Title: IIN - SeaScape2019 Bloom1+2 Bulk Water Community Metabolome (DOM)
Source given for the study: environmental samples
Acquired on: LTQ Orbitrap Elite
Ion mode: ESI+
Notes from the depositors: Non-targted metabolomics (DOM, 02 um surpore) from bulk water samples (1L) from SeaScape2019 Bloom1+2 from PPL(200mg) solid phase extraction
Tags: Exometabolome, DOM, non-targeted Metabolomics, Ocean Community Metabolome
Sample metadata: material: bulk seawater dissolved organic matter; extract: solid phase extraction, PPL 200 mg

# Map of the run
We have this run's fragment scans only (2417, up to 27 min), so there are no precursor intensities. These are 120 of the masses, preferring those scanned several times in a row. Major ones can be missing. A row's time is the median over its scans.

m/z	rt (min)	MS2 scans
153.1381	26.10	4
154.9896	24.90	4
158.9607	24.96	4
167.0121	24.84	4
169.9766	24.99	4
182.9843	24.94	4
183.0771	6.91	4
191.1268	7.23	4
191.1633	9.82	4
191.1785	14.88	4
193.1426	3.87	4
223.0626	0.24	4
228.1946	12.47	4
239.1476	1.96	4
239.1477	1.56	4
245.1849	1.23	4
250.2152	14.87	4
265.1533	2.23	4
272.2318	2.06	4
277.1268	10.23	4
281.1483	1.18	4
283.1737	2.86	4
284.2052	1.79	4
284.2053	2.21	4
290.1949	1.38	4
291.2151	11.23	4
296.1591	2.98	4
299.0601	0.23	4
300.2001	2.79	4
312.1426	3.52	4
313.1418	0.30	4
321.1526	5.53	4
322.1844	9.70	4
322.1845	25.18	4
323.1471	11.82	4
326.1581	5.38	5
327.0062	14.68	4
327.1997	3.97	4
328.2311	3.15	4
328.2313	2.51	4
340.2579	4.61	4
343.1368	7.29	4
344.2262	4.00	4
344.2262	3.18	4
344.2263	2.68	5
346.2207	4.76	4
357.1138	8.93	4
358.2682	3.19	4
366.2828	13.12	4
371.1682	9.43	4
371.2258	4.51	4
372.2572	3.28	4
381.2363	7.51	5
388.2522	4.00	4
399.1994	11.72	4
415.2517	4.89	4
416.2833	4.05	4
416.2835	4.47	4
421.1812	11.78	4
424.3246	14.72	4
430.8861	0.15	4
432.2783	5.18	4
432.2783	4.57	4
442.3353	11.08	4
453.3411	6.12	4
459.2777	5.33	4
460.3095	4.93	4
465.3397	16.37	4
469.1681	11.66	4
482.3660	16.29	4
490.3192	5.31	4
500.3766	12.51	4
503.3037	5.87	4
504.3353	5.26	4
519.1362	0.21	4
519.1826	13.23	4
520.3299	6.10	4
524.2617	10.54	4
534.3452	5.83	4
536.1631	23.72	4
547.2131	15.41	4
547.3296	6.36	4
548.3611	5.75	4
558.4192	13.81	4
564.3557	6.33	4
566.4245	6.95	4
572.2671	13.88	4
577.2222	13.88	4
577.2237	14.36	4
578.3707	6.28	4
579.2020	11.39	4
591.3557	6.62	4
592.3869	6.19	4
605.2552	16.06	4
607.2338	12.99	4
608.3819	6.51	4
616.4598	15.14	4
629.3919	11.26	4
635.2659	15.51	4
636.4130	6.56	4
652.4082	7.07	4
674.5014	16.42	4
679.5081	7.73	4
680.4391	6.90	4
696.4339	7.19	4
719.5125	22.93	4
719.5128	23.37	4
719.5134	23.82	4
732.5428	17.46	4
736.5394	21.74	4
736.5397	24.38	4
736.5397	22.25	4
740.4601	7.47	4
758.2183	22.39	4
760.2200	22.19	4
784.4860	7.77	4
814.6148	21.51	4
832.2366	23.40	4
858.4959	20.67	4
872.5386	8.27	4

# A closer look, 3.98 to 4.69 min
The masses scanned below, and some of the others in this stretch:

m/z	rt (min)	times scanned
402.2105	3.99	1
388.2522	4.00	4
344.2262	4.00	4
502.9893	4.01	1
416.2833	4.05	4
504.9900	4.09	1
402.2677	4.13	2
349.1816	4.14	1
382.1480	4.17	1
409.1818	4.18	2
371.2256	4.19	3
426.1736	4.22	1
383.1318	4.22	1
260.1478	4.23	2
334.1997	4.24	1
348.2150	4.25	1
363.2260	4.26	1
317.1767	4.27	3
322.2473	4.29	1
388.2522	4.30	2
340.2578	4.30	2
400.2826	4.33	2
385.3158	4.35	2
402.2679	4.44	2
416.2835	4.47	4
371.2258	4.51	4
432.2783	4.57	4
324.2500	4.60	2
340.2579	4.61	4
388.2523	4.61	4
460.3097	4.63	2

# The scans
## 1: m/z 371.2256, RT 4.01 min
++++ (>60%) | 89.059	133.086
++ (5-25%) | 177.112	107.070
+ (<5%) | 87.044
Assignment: The ion is C16H35O9+. Confidence 0.99. Class: Organooxygen compounds.
Peak formulas, by exact mass: 177.112 = C8H17O4+; 133.086 = C6H13O3+; 107.070 = C4H11O3+; 89.059 = C4H9O2+; 87.044 = C4H7O2+

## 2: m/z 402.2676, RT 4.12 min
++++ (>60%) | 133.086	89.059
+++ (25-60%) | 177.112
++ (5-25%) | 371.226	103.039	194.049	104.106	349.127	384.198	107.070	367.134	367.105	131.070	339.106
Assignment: Likely formula C17H36O9 ([M+NH4]+, ion C17H40NO9+). Confidence 0.94. Class: Organooxygen compounds.
Peak formulas, by exact mass: 371.226 = C16H35O9+ (CH5N lost); 177.112 = C8H17O4+; 133.086 = C6H13O3+; 131.070 = C6H11O3+; 107.070 = C4H11O3+; 103.039 = C4H7O3+; 89.059 = C4H9O2+

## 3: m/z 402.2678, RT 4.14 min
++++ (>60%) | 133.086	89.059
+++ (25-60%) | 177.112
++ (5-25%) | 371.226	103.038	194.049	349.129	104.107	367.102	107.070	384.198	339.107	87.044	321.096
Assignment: Likely formula C17H36O9 ([M+NH4]+, ion C17H40NO9+). Confidence 0.95. Class: Organooxygen compounds.
Peak formulas, by exact mass: 371.226 = C16H35O9+ (CH5N lost); 177.112 = C8H17O4+; 133.086 = C6H13O3+; 107.070 = C4H11O3+; 103.038 = C4H7O3+; 89.059 = C4H9O2+; 87.044 = C4H7O2+

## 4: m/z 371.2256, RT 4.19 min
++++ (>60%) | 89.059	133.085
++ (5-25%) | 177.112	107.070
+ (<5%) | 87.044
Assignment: The ion is C16H35O9+. Confidence 0.99.
Peak formulas, by exact mass: 177.112 = C8H17O4+; 133.085 = C6H13O3+; 107.070 = C4H11O3+; 89.059 = C4H9O2+

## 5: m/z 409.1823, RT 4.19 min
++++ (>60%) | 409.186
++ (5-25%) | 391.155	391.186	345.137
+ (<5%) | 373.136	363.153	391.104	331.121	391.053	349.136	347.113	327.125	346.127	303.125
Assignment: No annotation.

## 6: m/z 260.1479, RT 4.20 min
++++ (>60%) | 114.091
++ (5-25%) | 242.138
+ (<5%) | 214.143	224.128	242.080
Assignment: Likely formula C12H21NO5 ([M+H]+, ion C12H22NO5+). Confidence 0.97.
Peak formulas, by exact mass: 242.138 = C12H20NO4+ (H2O lost); 224.128 = C12H18NO3+ (2 H2O lost); 214.143 = C11H20NO3+ (CH2O2 lost); 114.091 = C6H12NO+
Ranked candidates for C12H21NO5 [M+H]+: 6-(5-carboxypentylamino)-6-oxohexanoic acid, O=C(O)CCCCCNC(=O)CCCCC(=O)O 46%; 6-(6-aminohexanoyloxy)-6-oxohexanoic acid, NCCCCCC(=O)OC(=O)CCCCC(=O)O 7%; none of these 47%

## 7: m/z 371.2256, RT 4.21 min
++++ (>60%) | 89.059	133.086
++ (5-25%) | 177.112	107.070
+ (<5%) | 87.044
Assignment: C16H34O9, seen as [M+H]+; assigned to Octaethylene glycol, OCCOCCOCCOCCOCCOCCOCCOCCO. Confidence 0.92. Class: Organooxygen compounds.
Peak formulas, by exact mass: 177.112 = C8H17O4+ (*CCOCCOCCOCCO); 133.086 = C6H13O3+ (*CCOCCOCCO); 107.070 = C4H11O3+ (*OCCOCCO); 89.059 = C4H9O2+ (*CCOCCO); 87.044 = C4H7O2+
Ranked candidates for C16H34O9 [M+H]+: Octaethylene glycol, OCCOCCOCCOCCOCCOCCOCCOCCO 92%; none of these 8%

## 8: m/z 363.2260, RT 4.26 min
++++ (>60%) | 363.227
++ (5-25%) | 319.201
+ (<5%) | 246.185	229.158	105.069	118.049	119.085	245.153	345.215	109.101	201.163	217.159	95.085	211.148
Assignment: Ion formula probably C20H31N2O4+. Confidence 0.79.
Peak formulas, by exact mass: 363.227 = C20H31N2O4+ precursor; 319.201 = C18H27N2O3+ (C2H4O lost); 246.185 = C16H24NO+; 245.153 = C16H21O2+; 229.158 = C16H21O+; 217.159 = C15H21O+; 211.148 = C16H19+; 201.163 = C15H21+; 119.085 = C9H11+; 118.049 = C4H8NO3+; 109.101 = C8H13+; 105.069 = C8H9+; 95.085 = C7H11+

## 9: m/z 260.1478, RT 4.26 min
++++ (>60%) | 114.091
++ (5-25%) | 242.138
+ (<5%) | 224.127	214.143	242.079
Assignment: Likely formula C12H21NO5 ([M+H]+, ion C12H22NO5+). Confidence 0.98.
Peak formulas, by exact mass: 242.138 = C12H20NO4+ (H2O lost); 224.127 = C12H18NO3+ (2 H2O lost); 214.143 = C11H20NO3+ (CH2O2 lost); 114.091 = C6H12NO+
Ranked candidates for C12H21NO5 [M+H]+: 6-(5-carboxypentylamino)-6-oxohexanoic acid, O=C(O)CCCCCNC(=O)CCCCC(=O)O 46%; 6-(6-aminohexanoyloxy)-6-oxohexanoic acid, NCCCCCC(=O)OC(=O)CCCCC(=O)O 7%; none of these 47%

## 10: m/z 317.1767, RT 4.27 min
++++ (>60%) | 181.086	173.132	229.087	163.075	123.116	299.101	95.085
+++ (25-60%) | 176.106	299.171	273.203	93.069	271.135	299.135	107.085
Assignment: Losses from the precursor: C2H6O to 271.135. By mass alone: 173.132 C13H17+, 123.116 C9H15+, 107.085 C8H11+, 95.085 C7H11+, 93.069 C7H9+.

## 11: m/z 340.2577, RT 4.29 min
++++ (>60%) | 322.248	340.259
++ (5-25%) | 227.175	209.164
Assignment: Likely O=C1CCCCCNC(=O)CCCCCNC(=O)CCCCCN1 (C18H33N3O3, [M+H]+). Confidence 0.75. Class: Lactams.
Peak formulas, by exact mass: 340.259 = C18H34N3O3+ precursor; 322.248 = C18H32N3O2+ (H2O lost); 227.175 = C12H23N2O2+; 209.164 = C12H21N2O+
Ranked candidates for C18H33N3O3 [M+H]+: O=C1CCCCCNC(=O)CCCCCNC(=O)CCCCCN1 75%; none of these 25%

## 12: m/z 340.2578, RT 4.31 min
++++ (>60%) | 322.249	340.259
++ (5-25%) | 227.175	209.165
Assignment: Likely O=C1CCCCCNC(=O)CCCCCNC(=O)CCCCCN1 (C18H33N3O3, [M+H]+). Confidence 0.75. Class: Lactams.
Peak formulas, by exact mass: 340.259 = C18H34N3O3+ precursor; 322.249 = C18H32N3O2+ (H2O lost); 227.175 = C12H23N2O2+; 209.165 = C12H21N2O+
Ranked candidates for C18H33N3O3 [M+H]+: O=C1CCCCCNC(=O)CCCCCNC(=O)CCCCCN1 75%; none of these 25%

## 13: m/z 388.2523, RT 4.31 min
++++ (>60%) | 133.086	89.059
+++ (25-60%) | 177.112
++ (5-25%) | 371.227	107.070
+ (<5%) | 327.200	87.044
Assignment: C16H34O9, seen as [M+NH4]+; assigned to Octaethylene glycol, OCCOCCOCCOCCOCCOCCOCCOCCO. Confidence 0.90.
Peak formulas, by exact mass: 371.227 = C16H35O9+ (NH3 lost); 327.200 = C14H31O8+ (*OCCOCCOCCOCCOCCOCCOCCO); 177.112 = C8H17O4+ (*CCOCCOCCOCCO); 133.086 = C6H13O3+ (*CCOCCOCCO); 107.070 = C4H11O3+ (*OCCOCCO); 89.059 = C4H9O2+ (*CCOCCO)
Ranked candidates for C16H34O9 [M+NH4]+: Octaethylene glycol, OCCOCCOCCOCCOCCOCCOCCOCCO 90%; none of these 10%

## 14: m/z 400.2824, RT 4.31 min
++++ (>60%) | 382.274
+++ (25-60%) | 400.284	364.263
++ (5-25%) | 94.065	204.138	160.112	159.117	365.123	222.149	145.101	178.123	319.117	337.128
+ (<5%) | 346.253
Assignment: Likely formula C25H37NO3 ([M+H]+, ion C25H38NO3+). Confidence 0.84.
Peak formulas, by exact mass: 400.284 = C25H38NO3+ precursor; 382.274 = C25H36NO2+ (H2O lost); 364.263 = C25H34NO+ (2 H2O lost); 222.149 = C13H20NO2+; 204.138 = C13H18NO+; 178.123 = C11H16NO+; 160.112 = C11H14N+; 159.117 = C12H15+; 145.101 = C11H13+; 94.065 = C6H8N+

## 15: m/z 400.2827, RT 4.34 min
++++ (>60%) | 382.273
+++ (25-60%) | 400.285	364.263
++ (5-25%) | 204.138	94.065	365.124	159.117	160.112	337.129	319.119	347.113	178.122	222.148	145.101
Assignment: Likely formula C25H37NO3 ([M+H]+, ion C25H38NO3+). Confidence 0.83.
Peak formulas, by exact mass: 400.285 = C25H38NO3+ precursor; 382.273 = C25H36NO2+ (H2O lost); 364.263 = C25H34NO+ (2 H2O lost); 222.148 = C13H20NO2+; 204.138 = C13H18NO+; 178.122 = C11H16NO+; 160.112 = C11H14N+; 159.117 = C12H15+; 145.101 = C11H13+; 94.065 = C6H8N+

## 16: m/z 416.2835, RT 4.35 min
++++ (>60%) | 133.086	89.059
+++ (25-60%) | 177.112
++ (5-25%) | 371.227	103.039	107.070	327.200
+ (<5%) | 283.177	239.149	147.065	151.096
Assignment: Likely formula C18H38O9 ([M+NH4]+, ion C18H42NO9+). Confidence 0.82. Class: Organooxygen compounds.
Peak formulas, by exact mass: 371.227 = C16H35O9+ (C2H7N lost); 327.200 = C14H31O8+ (C4H11NO lost); 177.112 = C8H17O4+; 133.086 = C6H13O3+; 107.070 = C4H11O3+; 103.039 = C4H7O3+; 89.059 = C4H9O2+
Ranked candidates for C18H38O9 [M+NH4]+: 3,6,9,12,15,18,21,24-octaoxahexacosan-1-ol, CCOCCOCCOCCOCCOCCOCCOCCOCCO 41%; none of these 59%

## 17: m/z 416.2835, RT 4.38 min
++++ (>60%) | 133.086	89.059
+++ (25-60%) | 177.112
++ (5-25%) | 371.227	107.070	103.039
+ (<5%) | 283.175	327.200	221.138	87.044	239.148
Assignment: Likely formula C18H38O9 ([M+NH4]+, ion C18H42NO9+). Confidence 0.83. Class: Organooxygen compounds.
Peak formulas, by exact mass: 371.227 = C16H35O9+ (C2H7N lost); 327.200 = C14H31O8+ (C4H11NO lost); 283.175 = C12H27O7+; 221.138 = C10H21O5+; 177.112 = C8H17O4+; 133.086 = C6H13O3+; 107.070 = C4H11O3+; 103.039 = C4H7O3+; 89.059 = C4H9O2+
Ranked candidates for C18H38O9 [M+NH4]+: 3,6,9,12,15,18,21,24-octaoxahexacosan-1-ol, CCOCCOCCOCCOCCOCCOCCOCCOCCO 41%; none of these 59%

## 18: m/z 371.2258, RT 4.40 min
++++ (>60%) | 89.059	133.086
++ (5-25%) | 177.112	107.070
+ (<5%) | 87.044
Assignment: The ion is C16H35O9+. Confidence 0.99. Class: Organooxygen compounds.
Peak formulas, by exact mass: 177.112 = C8H17O4+; 133.086 = C6H13O3+; 107.070 = C4H11O3+; 89.059 = C4H9O2+; 87.044 = C4H7O2+

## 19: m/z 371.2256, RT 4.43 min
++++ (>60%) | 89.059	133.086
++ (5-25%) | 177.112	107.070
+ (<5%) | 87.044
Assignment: The ion is C16H35O9+. Confidence 0.99. Class: Organooxygen compounds.
Peak formulas, by exact mass: 177.112 = C8H17O4+; 133.086 = C6H13O3+; 107.070 = C4H11O3+; 89.059 = C4H9O2+; 87.044 = C4H7O2+

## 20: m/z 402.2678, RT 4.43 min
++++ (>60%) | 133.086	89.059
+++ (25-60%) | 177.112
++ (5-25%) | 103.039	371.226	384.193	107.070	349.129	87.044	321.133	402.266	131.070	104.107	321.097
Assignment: Likely formula C17H36O9 ([M+NH4]+, ion C17H40NO9+). Confidence 0.95. Class: Organooxygen compounds.
Peak formulas, by exact mass: 402.266 = C17H40NO9+ precursor; 371.226 = C16H35O9+ (CH5N lost); 177.112 = C8H17O4+; 133.086 = C6H13O3+; 131.070 = C6H11O3+; 107.070 = C4H11O3+; 103.039 = C4H7O3+; 89.059 = C4H9O2+; 87.044 = C4H7O2+

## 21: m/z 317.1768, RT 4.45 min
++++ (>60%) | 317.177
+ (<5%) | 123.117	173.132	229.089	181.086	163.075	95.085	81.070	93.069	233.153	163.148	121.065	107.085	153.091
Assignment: By mass alone: 173.132 C13H17+, 163.148 C12H19+, 153.091 C9H13O2+, 123.117 C9H15+, 107.085 C8H11+, 95.085 C7H11+, 93.069 C7H9+, 81.070 C6H9+. Formula candidates: C16H29O4S+, score 0.41.

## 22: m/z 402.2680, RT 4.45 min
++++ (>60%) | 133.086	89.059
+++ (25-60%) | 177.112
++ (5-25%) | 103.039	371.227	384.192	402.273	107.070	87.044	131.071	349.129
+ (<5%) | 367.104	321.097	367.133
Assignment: Likely formula C17H36O9 ([M+NH4]+, ion C17H40NO9+). Confidence 0.95.
Peak formulas, by exact mass: 402.273 = C17H40NO9+ precursor; 371.227 = C16H35O9+ (CH5N lost); 177.112 = C8H17O4+; 133.086 = C6H13O3+; 131.071 = C6H11O3+; 107.070 = C4H11O3+; 103.039 = C4H7O3+; 89.059 = C4H9O2+; 87.044 = C4H7O2+

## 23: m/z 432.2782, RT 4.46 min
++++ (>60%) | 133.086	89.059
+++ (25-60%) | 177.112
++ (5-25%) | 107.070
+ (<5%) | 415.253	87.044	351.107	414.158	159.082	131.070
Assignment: Likely Nonaethylene glycol, OCCOCCOCCOCCOCCOCCOCCOCCOCCO (C18H38O10, [M+NH4]+). Confidence 0.86.
Peak formulas, by exact mass: 415.253 = C18H39O10+ (NH3 lost); 177.112 = C8H17O4+ (*CCOCCOCCOCCO); 133.086 = C6H13O3+ (*CCOCCOCCO); 107.070 = C4H11O3+ (*OCCOCCO); 89.059 = C4H9O2+ (*CCOCCO); 87.044 = C4H7O2+
Ranked candidates for C18H38O10 [M+NH4]+: Nonaethylene glycol, OCCOCCOCCOCCOCCOCCOCCOCCOCCO 86%; none of these 14%

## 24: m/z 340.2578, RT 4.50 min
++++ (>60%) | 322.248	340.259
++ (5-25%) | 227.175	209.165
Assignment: Likely O=C1CCCCCNC(=O)CCCCCNC(=O)CCCCCN1 (C18H33N3O3, [M+H]+). Confidence 0.75. Class: Lactams.
Peak formulas, by exact mass: 340.259 = C18H34N3O3+ precursor; 322.248 = C18H32N3O2+ (H2O lost); 227.175 = C12H23N2O2+; 209.165 = C12H21N2O+
Ranked candidates for C18H33N3O3 [M+H]+: O=C1CCCCCNC(=O)CCCCCNC(=O)CCCCCN1 75%; none of these 25%

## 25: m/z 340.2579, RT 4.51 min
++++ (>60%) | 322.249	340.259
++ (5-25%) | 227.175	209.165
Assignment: Likely O=C1CCCCCNC(=O)CCCCCNC(=O)CCCCCN1 (C18H33N3O3, [M+H]+). Confidence 0.75. Class: Lactams.
Peak formulas, by exact mass: 340.259 = C18H34N3O3+ precursor; 322.249 = C18H32N3O2+ (H2O lost); 227.175 = C12H23N2O2+; 209.165 = C12H21N2O+
Ranked candidates for C18H33N3O3 [M+H]+: O=C1CCCCCNC(=O)CCCCCNC(=O)CCCCCN1 75%; none of these 25%

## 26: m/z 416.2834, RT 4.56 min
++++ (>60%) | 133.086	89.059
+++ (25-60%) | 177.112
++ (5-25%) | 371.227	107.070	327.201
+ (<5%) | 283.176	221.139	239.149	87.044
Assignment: Likely formula C18H38O9 ([M+NH4]+, ion C18H42NO9+). Confidence 0.84. Class: Organooxygen compounds.
Peak formulas, by exact mass: 371.227 = C16H35O9+ (C2H7N lost); 327.201 = C14H31O8+ (C4H11NO lost); 177.112 = C8H17O4+; 133.086 = C6H13O3+; 107.070 = C4H11O3+; 89.059 = C4H9O2+
Ranked candidates for C18H38O9 [M+NH4]+: 3,6,9,12,15,18,21,24-octaoxahexacosan-1-ol, CCOCCOCCOCCOCCOCCOCCOCCOCCO 41%; none of these 59%

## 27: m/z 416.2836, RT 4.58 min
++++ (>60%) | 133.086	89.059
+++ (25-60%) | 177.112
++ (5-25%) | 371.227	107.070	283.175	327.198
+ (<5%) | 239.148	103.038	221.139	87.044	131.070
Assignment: Likely formula C18H38O9 ([M+NH4]+, ion C18H42NO9+). Confidence 0.84.
Peak formulas, by exact mass: 371.227 = C16H35O9+ (C2H7N lost); 283.175 = C12H27O7+; 239.148 = C10H23O6+; 177.112 = C8H17O4+; 133.086 = C6H13O3+; 107.070 = C4H11O3+; 89.059 = C4H9O2+
Ranked candidates for C18H38O9 [M+NH4]+: 3,6,9,12,15,18,21,24-octaoxahexacosan-1-ol, CCOCCOCCOCCOCCOCCOCCOCCOCCO 41%; none of these 59%

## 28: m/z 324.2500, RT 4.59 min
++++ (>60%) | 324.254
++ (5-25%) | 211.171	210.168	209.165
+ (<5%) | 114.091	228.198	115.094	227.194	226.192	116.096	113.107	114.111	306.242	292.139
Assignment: By mass alone: 114.091 C6H12NO+, 113.107 C6H13N2+.

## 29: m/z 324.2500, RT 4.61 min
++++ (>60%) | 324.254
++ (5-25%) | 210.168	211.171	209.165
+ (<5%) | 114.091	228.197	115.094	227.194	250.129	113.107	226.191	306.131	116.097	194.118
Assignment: By mass alone: 114.091 C6H12NO+, 113.107 C6H13N2+.

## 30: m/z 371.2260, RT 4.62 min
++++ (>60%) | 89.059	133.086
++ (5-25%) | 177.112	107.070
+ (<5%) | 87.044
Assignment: C16H34O9, seen as [M+H]+; assigned to Octaethylene glycol, OCCOCCOCCOCCOCCOCCOCCOCCO. Confidence 0.92. Class: Organooxygen compounds.
Peak formulas, by exact mass: 177.112 = C8H17O4+ (*CCOCCOCCOCCO); 133.086 = C6H13O3+ (*CCOCCOCCO); 107.070 = C4H11O3+ (*OCCOCCO); 89.059 = C4H9O2+ (*CCOCCO); 87.044 = C4H7O2+
Ranked candidates for C16H34O9 [M+H]+: Octaethylene glycol, OCCOCCOCCOCCOCCOCCOCCOCCO 92%; none of these 8%

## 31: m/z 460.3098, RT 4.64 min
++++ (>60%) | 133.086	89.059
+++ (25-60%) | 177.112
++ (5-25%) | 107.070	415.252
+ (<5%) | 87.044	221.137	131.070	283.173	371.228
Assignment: [M+NH4]+ of C20H42O10; best candidate, uncertain: PEG-10EO, CCOCCOCCOCCOCCOCCOCCOCCOCCOCCO. Confidence 0.54. Class: Organooxygen compounds.
Peak formulas, by exact mass: 415.252 = C18H39O10+ (C2H7N lost); 177.112 = C8H17O4+; 133.086 = C6H13O3+; 107.070 = C4H11O3+; 89.059 = C4H9O2+; 87.044 = C4H7O2+
Ranked candidates for C20H42O10 [M+NH4]+: PEG-10EO, CCOCCOCCOCCOCCOCCOCCOCCOCCOCCO 54%; none of these 46%

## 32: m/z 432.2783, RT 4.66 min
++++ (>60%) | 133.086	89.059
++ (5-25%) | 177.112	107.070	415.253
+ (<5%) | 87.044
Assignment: Likely Nonaethylene glycol, OCCOCCOCCOCCOCCOCCOCCOCCOCCO (C18H38O10, [M+NH4]+). Confidence 0.88. Class: Organooxygen compounds.
Peak formulas, by exact mass: 415.253 = C18H39O10+ (NH3 lost); 177.112 = C8H17O4+ (*CCOCCOCCOCCO); 133.086 = C6H13O3+ (*CCOCCOCCO); 107.070 = C4H11O3+ (*OCCOCCO); 89.059 = C4H9O2+ (*CCOCCO); 87.044 = C4H7O2+
Ranked candidates for C18H38O10 [M+NH4]+: Nonaethylene glycol, OCCOCCOCCOCCOCCOCCOCCOCCOCCO 88%; none of these 12%

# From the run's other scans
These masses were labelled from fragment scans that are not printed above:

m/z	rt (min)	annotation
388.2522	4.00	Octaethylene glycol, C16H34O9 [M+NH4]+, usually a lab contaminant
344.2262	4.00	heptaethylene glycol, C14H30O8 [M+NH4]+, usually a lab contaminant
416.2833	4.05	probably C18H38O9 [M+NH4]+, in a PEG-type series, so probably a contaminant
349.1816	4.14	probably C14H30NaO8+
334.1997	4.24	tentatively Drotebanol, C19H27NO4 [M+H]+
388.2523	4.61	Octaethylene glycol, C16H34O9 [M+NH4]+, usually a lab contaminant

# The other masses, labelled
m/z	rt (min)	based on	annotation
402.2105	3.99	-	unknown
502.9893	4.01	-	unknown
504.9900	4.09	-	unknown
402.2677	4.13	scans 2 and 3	probably C17H36O9 [M+NH4]+, in a PEG-type series, so probably a contaminant
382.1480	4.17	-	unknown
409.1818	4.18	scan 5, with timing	probably [M+K]+ of the molecule that gives 371.2256 (Octaethylene glycol), usually a lab contaminant
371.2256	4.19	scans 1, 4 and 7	Octaethylene glycol, C16H34O9 [M+H]+, usually a lab contaminant
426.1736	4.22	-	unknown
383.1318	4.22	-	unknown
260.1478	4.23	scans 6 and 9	probably C12H21NO5 [M+H]+
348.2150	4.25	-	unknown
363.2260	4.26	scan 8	tentatively C20H31N2O4+
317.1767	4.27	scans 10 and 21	unknown
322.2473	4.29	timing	probably [M+H-H2O]+ of the molecule that gives 340.2578 (likely O=C1CCCCCNC(=O)CCCCCNC(=O)CCCCCN1), usually a lab contaminant
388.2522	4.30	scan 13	Octaethylene glycol, C16H34O9 [M+NH4]+, usually a lab contaminant
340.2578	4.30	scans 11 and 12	likely O=C1CCCCCNC(=O)CCCCCNC(=O)CCCCCN1, C18H33N3O3 [M+H]+, usually a lab contaminant
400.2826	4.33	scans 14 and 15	probably C25H37NO3 [M+H]+
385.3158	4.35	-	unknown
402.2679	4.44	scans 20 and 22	probably C17H36O9 [M+NH4]+, in a PEG-type series, so probably a contaminant
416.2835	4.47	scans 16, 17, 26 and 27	probably C18H38O9 [M+NH4]+, in a PEG-type series, so probably a contaminant
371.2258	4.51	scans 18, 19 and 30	Octaethylene glycol, C16H34O9 [M+H]+, usually a lab contaminant
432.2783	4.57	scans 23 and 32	likely Nonaethylene glycol, C18H38O10 [M+NH4]+, usually a lab contaminant
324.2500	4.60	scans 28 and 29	unknown
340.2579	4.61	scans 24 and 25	likely O=C1CCCCCNC(=O)CCCCCNC(=O)CCCCCN1, C18H33N3O3 [M+H]+, usually a lab contaminant
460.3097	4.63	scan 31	tentatively PEG-10EO, C20H42O10 [M+NH4]+, usually a lab contaminant

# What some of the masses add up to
- At 4.19 min, 2 masses probably come from one molecule, Octaethylene glycol (C16H34O9), usually a lab contaminant: 371.2256 [M+H]+ and 409.1818 [M+K]+.
- At 4.30 min, 2 masses probably come from one molecule, likely O=C1CCCCCNC(=O)CCCCCNC(=O)CCCCCN1 (C18H33N3O3), usually a lab contaminant: 340.2578 [M+H]+ and 322.2473 [M+H-H2O]+.